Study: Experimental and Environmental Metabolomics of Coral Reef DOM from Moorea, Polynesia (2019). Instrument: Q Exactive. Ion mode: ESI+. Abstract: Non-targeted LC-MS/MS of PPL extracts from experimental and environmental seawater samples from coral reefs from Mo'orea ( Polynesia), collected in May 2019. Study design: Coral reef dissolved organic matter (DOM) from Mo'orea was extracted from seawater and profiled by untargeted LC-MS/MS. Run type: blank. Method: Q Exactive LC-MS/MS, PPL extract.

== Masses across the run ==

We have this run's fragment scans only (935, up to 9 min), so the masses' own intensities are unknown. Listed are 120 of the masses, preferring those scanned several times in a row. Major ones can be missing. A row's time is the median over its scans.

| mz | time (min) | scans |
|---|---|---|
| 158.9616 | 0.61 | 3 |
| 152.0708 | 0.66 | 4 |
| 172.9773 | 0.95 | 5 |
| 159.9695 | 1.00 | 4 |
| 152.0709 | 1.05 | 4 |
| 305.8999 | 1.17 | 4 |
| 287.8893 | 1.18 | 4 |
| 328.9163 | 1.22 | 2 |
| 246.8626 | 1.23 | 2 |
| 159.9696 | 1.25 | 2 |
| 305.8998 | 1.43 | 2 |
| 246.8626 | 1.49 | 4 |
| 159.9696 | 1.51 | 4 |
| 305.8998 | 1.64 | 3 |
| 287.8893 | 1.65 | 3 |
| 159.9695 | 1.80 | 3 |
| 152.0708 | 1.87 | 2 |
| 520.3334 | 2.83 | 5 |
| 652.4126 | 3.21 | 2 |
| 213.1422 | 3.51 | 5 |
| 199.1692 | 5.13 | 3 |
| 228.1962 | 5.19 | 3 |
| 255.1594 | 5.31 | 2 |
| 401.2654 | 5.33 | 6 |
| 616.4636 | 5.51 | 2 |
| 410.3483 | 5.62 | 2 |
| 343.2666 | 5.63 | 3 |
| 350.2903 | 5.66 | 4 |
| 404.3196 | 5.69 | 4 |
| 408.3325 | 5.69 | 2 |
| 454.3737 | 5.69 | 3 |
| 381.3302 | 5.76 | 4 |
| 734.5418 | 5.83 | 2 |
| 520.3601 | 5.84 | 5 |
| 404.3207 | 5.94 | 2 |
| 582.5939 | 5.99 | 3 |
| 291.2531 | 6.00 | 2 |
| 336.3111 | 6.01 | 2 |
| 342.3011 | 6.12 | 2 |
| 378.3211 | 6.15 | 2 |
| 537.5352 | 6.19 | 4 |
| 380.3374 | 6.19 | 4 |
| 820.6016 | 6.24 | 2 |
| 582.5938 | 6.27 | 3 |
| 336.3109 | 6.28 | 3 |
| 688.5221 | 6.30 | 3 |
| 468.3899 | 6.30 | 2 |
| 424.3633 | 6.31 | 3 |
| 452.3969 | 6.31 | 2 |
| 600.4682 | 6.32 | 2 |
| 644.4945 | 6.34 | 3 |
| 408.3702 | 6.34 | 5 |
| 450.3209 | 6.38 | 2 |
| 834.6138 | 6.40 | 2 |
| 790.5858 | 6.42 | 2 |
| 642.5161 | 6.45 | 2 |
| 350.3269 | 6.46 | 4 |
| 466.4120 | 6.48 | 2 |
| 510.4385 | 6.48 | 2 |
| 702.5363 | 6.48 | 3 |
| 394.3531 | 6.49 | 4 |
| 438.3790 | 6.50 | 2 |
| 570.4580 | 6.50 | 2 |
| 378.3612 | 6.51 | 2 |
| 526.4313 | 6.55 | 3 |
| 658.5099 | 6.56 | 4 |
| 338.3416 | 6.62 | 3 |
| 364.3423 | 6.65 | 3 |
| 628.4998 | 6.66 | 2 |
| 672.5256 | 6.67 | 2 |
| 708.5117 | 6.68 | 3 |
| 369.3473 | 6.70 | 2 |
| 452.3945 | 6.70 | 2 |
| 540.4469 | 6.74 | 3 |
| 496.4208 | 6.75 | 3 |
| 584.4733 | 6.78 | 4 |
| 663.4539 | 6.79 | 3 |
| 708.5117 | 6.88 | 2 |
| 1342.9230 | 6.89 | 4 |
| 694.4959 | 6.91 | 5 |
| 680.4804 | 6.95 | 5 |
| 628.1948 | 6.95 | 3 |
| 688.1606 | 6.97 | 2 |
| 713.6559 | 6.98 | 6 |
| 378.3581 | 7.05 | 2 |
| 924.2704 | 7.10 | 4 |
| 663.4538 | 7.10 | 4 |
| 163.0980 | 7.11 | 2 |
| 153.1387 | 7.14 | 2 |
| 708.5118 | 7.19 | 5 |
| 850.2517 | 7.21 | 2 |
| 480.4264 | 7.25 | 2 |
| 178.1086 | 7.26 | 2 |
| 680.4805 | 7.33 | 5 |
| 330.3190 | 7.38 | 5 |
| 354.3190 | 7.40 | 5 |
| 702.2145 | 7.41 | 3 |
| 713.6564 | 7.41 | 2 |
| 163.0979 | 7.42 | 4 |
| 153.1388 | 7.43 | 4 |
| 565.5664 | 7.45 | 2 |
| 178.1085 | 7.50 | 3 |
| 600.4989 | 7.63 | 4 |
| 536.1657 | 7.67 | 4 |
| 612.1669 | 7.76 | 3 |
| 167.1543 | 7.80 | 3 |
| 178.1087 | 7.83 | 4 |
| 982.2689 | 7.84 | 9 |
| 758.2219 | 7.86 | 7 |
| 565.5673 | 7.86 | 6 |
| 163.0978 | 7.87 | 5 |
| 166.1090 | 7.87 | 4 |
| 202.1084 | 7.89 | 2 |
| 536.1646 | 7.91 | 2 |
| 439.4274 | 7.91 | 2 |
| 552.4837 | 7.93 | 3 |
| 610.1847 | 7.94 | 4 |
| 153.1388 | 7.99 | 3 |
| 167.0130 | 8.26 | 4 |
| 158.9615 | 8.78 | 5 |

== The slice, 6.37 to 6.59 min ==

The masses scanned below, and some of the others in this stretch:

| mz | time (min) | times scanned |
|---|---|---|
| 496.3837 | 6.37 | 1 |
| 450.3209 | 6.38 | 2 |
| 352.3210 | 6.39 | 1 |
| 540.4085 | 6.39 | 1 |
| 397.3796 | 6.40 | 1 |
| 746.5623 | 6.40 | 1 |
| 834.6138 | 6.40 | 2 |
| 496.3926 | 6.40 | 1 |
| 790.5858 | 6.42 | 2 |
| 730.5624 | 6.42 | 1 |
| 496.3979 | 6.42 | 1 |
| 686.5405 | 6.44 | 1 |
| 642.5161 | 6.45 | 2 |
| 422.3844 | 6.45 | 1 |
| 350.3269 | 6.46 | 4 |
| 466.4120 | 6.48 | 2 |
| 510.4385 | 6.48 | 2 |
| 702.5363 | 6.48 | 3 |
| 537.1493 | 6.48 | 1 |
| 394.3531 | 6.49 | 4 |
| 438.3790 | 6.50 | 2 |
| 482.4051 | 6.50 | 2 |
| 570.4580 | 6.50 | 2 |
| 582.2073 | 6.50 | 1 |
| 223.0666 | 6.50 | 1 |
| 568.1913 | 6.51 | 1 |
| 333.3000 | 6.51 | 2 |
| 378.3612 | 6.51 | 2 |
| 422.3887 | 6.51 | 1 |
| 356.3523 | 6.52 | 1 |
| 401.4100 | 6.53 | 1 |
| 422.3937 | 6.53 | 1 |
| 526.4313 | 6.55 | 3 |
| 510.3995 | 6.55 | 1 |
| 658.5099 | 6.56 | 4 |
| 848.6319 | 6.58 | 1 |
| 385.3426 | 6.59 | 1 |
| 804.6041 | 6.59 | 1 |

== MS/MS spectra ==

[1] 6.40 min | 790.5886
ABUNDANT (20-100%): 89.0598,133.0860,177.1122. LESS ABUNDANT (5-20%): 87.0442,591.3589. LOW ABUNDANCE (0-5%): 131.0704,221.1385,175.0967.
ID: Ion C39H84NO14+, likely [M+NH4]+ of C39H80O14; structure open. Likely class: Organooxygen compounds.
Annotated peaks: 87.0442 = C4H7O2+ | 89.0598 = C4H9O2+ | 131.0704 = C6H11O3+ | 177.1122 = C8H17O4+ | 221.1385 = C10H21O5+ | 591.3589 = C26H55O14+

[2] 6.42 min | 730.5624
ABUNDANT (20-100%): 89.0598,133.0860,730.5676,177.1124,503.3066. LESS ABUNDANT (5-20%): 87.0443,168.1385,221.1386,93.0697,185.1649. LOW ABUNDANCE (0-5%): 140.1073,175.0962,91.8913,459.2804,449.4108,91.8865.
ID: Fragments with one fitting formula: 168.1385 C10H18NO+, 93.0697 C7H9+, 89.0598 C4H9O2+, 87.0443 C4H7O2+. Commonly read as 89.0598 (polyethylene glycol unit), though other structures fit. No formula scored well. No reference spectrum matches.

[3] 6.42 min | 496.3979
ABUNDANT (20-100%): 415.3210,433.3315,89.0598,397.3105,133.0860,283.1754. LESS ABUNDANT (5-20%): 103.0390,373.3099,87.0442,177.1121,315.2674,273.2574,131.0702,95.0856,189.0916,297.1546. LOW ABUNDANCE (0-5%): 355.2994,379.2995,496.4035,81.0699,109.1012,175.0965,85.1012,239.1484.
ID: Ion C29H54NO5+, likely [M+NH4]+ of C29H50O5; structure open.
Annotated peaks: 87.0442 = C4H7O2+ | 95.0856 = C7H11+ | 103.0390 = C4H7O3+ | 131.0702 = C6H11O3+ | 189.0916 = C12H13O2+ | 273.2574 = C20H33+ | 379.2995 = C27H39O+ | 397.3105 = C27H41O2+ | 415.3210 = C27H43O3+ | 433.3315 = C27H45O4+ | 496.4035 = C29H54NO5+ precursor

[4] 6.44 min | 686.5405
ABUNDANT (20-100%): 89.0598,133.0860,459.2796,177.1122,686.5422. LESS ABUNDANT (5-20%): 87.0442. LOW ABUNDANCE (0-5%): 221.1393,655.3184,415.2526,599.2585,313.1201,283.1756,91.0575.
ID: Ion C35H76NO11+, likely [M+NH4]+ of C35H72O11; structure open.
Annotated peaks: 87.0442 = C4H7O2+ | 89.0598 = C4H9O2+ | 177.1122 = C8H17O4+ | 221.1393 = C10H21O5+ | 415.2526 = C18H39O10+ | 459.2796 = C20H43O11+ | 686.5422 = C35H76NO11+ precursor
Possible structures for C35H72O11 [M+NH4]+ (probability): CCCCCCCCCCCCCCCOCCOCCOCCOCCOCCOCCOCCOCCOCCOCCO: 0.33 | CCCCCCCCCCCCCC(C)OCCOCCOCCOCCOCCOCCOCCOCCOCCOCCO (in silico): 0.04 | not listed: 0.63

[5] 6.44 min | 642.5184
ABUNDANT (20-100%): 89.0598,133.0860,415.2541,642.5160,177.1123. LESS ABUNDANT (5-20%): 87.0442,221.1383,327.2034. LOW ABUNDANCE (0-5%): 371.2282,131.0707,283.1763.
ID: Ion C33H72NO10+, likely [M+NH4]+ of C33H68O10; structure open.
Annotated peaks: 87.0442 = C4H7O2+ | 89.0598 = C4H9O2+ | 177.1123 = C8H17O4+ | 221.1383 = C10H21O5+ | 371.2282 = C16H35O9+ | 415.2541 = C18H39O10+ | 642.5160 = C33H72NO10+ precursor
Possible structures for C33H68O10 [M+NH4]+ (probability): CCCCCCCCCCCCCCCOCCOCCOCCOCCOCCOCCOCCOCCOCCO: 0.46 | CCCCCCCCCCCCCC(C)OCCOCCOCCOCCOCCOCCOCCOCCOCCO (in silico): 0.03 | not listed: 0.51

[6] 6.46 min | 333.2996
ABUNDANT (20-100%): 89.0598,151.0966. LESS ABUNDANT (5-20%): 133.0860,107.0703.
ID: [M+H]+ of C19H40O4; probably 2-[2-(2-tridecoxyethoxy)ethoxy]ethanol, CCCCCCCCCCCCCOCCOCCOCCO or a near isomer. Likely class: Organooxygen compounds.
Annotated peaks: 107.0703 = C4H11O3+ | 151.0966 = C6H15O4+

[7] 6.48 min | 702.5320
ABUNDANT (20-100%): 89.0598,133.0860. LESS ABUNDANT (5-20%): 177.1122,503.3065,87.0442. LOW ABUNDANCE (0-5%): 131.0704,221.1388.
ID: Ion formula probably C35H76NO12+.
Annotated peaks: 87.0442 = C4H7O2+ | 89.0598 = C4H9O2+ | 177.1122 = C8H17O4+ | 503.3065 = C22H47O12+
Possible structures for C35H72O12 [M+NH4]+ (probability): CCCCCCCCCCCCCOCCOCCOCCOCCOCCOCCOCCOCCOCCOCCOCCO: 0.41 | not listed: 0.59

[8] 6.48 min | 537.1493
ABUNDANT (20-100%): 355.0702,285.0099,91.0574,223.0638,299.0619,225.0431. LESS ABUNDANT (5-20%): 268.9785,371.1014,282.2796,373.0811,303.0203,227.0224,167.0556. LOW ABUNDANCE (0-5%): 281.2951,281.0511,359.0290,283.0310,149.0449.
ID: Reads as siloxane background ion.

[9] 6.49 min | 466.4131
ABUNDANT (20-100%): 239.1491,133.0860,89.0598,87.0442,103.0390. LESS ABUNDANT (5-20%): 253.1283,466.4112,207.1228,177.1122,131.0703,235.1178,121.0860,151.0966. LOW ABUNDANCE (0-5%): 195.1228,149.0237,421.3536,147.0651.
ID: [M+NH4]+ of C25H52O6; a weak lead is CCCCCCCCCCCCCCCOCCOCCOCCOCCOCCO or something close to it.
Annotated peaks: 87.0442 = C4H7O2+ | 103.0390 = C4H7O3+ | 121.0860 = C5H13O3+ | 131.0703 = C6H11O3+ | 151.0966 = C6H15O4+ | 195.1228 = C8H19O5+ | 207.1228 = C9H19O5+ | 239.1491 = C10H23O6+ | 466.4112 = C25H56NO6+ precursor

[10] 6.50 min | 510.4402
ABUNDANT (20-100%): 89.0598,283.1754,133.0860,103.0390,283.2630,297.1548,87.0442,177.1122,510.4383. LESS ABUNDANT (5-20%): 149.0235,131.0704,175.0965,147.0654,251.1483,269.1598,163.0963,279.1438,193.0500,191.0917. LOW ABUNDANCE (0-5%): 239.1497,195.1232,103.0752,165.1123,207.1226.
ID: Fragments with one fitting formula: 147.0654 C6H11O4+, 131.0704 C6H11O3+, 103.0390 C4H7O3+, 89.0598 C4H9O2+, 87.0442 C4H7O2+. Commonly read as 89.0598 (polyethylene glycol unit), though other structures fit. No formula scored well. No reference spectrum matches.

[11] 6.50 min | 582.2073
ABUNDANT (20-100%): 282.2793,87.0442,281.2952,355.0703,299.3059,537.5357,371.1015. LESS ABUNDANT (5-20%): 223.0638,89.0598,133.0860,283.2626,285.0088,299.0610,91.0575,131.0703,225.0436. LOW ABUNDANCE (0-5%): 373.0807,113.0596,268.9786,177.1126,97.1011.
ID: Reads as siloxane background ion.

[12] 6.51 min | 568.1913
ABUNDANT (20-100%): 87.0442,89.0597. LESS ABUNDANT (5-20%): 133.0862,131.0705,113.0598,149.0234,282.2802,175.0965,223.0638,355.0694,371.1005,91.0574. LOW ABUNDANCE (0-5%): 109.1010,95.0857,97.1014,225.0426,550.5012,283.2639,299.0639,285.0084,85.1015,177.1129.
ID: Fragments with one fitting formula: 131.0705 C6H11O3+, 113.0598 C6H9O2+, 89.0597 C4H9O2+, 87.0442 C4H7O2+. Commonly read as 89.0597 (polyethylene glycol unit), though other structures fit. Ranked ion formulas (unconfirmed): C19H38NO16S+, score 0.08. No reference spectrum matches.

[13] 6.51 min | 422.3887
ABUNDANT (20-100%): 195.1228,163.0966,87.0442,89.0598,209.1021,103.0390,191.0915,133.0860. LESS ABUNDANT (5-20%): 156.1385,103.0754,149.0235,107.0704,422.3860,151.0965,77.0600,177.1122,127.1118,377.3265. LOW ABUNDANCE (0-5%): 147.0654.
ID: Fragments with one fitting formula: 156.1385 C9H18NO+, 127.1118 C8H15O+, 107.0704 C4H11O3+, 103.0754 C5H11O2+, 103.0390 C4H7O3+, 89.0598 C4H9O2+, 87.0442 C4H7O2+, 77.0600 C3H9O2+. Commonly read as 89.0598 (polyethylene glycol unit), though other structures fit. No formula scored well. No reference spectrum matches.

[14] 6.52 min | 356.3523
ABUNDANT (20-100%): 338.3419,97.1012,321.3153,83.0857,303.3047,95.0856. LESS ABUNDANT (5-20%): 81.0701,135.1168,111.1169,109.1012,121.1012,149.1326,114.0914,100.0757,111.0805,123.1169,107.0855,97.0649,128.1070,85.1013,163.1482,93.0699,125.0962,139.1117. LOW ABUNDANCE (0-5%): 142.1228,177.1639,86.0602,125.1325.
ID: Ion formula C22H46NO2+; adduct and structure open. Likely class: Fatty Acyls.
Annotated peaks: 81.0701 = C6H9+ | 83.0857 = C6H11+ | 85.1013 = C6H13+ | 86.0602 = C4H8NO+ | 93.0699 = C7H9+ | 95.0856 = C7H11+ | 97.0649 = C6H9O+ | 97.1012 = C7H13+ | 100.0757 = C5H10NO+ | 107.0855 = C8H11+ | 109.1012 = C8H13+ | 111.0805 = C7H11O+ | 111.1169 = C8H15+ | 114.0914 = C6H12NO+ | 121.1012 = C9H13+ | 123.1169 = C9H15+ | 125.0962 = C8H13O+ | 125.1325 = C9H17+ | 128.1070 = C7H14NO+ | 135.1168 = C10H15+ | 139.1117 = C9H15O+ | 142.1228 = C8H16NO+ | 149.1326 = C11H17+ | 163.1482 = C12H19+ | 177.1639 = C13H21+ | 303.3047 = C22H39+ | 321.3153 = C22H41O+ | 338.3419 = C22H44NO+

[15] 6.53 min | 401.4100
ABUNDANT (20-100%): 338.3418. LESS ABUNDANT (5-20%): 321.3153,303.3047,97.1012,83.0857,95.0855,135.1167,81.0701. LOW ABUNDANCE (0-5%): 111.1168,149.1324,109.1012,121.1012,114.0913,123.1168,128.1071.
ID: Ion formula probably C24H53N2O2+.
Annotated peaks: 81.0701 = C6H9+ | 83.0857 = C6H11+ | 95.0855 = C7H11+ | 97.1012 = C7H13+ | 109.1012 = C8H13+ | 111.1168 = C8H15+ | 135.1167 = C10H15+ | 149.1324 = C11H17+ | 338.3418 = C22H44NO+

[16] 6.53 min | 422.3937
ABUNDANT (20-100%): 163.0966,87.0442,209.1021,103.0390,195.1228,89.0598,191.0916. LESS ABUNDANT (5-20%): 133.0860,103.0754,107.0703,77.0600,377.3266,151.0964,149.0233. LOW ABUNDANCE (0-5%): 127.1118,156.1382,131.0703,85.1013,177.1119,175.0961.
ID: Fragments with one fitting formula: 107.0703 C4H11O3+, 103.0754 C5H11O2+, 103.0390 C4H7O3+, 89.0598 C4H9O2+, 87.0442 C4H7O2+, 77.0600 C3H9O2+. Commonly read as 89.0598 (polyethylene glycol unit), though other structures fit. No formula scored well. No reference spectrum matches.

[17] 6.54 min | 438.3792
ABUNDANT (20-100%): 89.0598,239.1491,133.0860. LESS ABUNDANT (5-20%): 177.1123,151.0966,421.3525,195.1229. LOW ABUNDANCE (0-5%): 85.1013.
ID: Ion C23H52NO6+, likely [M+NH4]+ of C23H48O6; structure open.
Annotated peaks: 151.0966 = C6H15O4+ | 195.1229 = C8H19O5+ | 239.1491 = C10H23O6+ | 421.3525 = C23H49O6+
Possible structures for C23H48O6 [M+NH4]+ (probability): 2-[2-[2-[2-(2-tridecoxyethoxy)ethoxy]ethoxy]ethoxy]ethanol, CCCCCCCCCCCCCOCCOCCOCCOCCOCCO: 0.20 | CCCCCCCCCCCC(C)OCCOCCOCCOCCOCCO (in silico): 0.11 | not listed: 0.69

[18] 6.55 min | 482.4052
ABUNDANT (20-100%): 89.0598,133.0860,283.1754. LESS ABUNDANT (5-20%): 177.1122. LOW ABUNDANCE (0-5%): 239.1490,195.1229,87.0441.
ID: Ion C25H56NO7+, likely [M+NH4]+ of C25H52O7; structure open. Likely class: Organooxygen compounds.
Annotated peaks: 195.1229 = C8H19O5+ | 239.1490 = C10H23O6+ | 283.1754 = C12H27O7+
Possible structures for C25H52O7 [M+NH4]+ (probability): CCCCCCCCCCCCCOCCOCCOCCOCCOCCOCCO: 0.27 | CCCCCCCCCCCC(C)OCCOCCOCCOCCOCCOCCO (in silico): 0.08 | not listed: 0.65

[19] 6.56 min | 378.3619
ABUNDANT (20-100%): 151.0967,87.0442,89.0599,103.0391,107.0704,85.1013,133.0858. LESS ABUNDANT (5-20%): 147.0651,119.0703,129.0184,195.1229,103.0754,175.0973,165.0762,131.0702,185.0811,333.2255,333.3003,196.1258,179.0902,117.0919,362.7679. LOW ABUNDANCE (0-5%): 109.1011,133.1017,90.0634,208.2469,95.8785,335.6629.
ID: Fragments with one fitting formula: 151.0967 C6H15O4+, 131.0702 C6H11O3+, 119.0703 C5H11O3+, 107.0704 C4H11O3+, 103.0754 C5H11O2+, 103.0391 C4H7O3+, 89.0599 C4H9O2+, 87.0442 C4H7O2+, 85.1013 C6H13+. Commonly read as 89.0599 (polyethylene glycol unit), though other structures fit. No formula scored well. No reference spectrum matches.

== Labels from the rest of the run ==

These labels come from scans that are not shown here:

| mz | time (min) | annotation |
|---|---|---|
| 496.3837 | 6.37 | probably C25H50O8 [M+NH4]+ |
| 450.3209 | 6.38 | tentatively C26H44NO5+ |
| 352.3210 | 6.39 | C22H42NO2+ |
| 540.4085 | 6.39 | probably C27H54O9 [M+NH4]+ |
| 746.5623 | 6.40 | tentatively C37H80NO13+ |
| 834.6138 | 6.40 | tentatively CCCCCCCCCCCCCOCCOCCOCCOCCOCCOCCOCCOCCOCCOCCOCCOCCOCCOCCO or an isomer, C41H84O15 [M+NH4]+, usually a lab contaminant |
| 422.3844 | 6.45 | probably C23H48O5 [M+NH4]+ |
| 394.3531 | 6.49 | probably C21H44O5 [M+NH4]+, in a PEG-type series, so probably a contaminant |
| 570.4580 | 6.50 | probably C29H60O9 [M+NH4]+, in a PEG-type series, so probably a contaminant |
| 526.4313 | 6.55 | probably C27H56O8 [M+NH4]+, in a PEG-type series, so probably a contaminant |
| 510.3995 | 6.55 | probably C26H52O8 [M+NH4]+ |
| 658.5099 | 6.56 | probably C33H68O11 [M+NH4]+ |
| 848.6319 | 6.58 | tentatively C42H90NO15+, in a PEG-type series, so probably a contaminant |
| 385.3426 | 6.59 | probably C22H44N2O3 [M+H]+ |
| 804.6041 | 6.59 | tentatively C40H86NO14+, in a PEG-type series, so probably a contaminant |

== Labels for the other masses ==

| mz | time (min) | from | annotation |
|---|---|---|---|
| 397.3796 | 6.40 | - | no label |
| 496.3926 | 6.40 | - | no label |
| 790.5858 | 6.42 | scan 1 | probably C39H80O14 [M+NH4]+ |
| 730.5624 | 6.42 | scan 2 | no label |
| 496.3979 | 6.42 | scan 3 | probably C29H50O5 [M+NH4]+ |
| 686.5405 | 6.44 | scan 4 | probably C35H72O11 [M+NH4]+ |
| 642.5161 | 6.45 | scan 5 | probably C33H68O10 [M+NH4]+ |
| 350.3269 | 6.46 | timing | probably [M+NH4]+ of the molecule that gives 333.3000 (likely 2-[2-(2-tridecoxyethoxy)ethoxy]ethanol or an isomer), usually a lab contaminant |
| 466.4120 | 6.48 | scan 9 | tentatively CCCCCCCCCCCCCCCOCCOCCOCCOCCOCCO or an isomer, C25H52O6 [M+NH4]+, usually a lab contaminant |
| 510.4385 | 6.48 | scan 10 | no label |
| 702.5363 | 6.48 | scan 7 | tentatively C35H76NO12+ |
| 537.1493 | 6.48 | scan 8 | probably a siloxane background ion |
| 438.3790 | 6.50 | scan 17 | probably C23H48O6 [M+NH4]+, in a PEG-type series, so probably a contaminant |
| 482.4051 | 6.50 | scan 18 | probably C25H52O7 [M+NH4]+, in a PEG-type series, so probably a contaminant |
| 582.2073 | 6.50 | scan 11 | probably a siloxane background ion |
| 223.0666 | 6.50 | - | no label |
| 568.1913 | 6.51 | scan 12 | no label |
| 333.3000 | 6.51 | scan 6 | likely 2-[2-(2-tridecoxyethoxy)ethoxy]ethanol or an isomer, C19H40O4 [M+H]+, usually a lab contaminant |
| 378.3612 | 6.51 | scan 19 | no label |
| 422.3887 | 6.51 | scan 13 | no label |
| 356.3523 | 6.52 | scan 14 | C22H46NO2+ |
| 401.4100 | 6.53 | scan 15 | tentatively C24H53N2O2+ |
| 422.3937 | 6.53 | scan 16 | no label |

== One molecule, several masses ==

- At 6.51 min, 2 masses probably come from one molecule, likely 2-[2-(2-tridecoxyethoxy)ethoxy]ethanol or an isomer (C19H40O4), usually a lab contaminant: 333.3000 [M+H]+ and 350.3269 [M+NH4]+.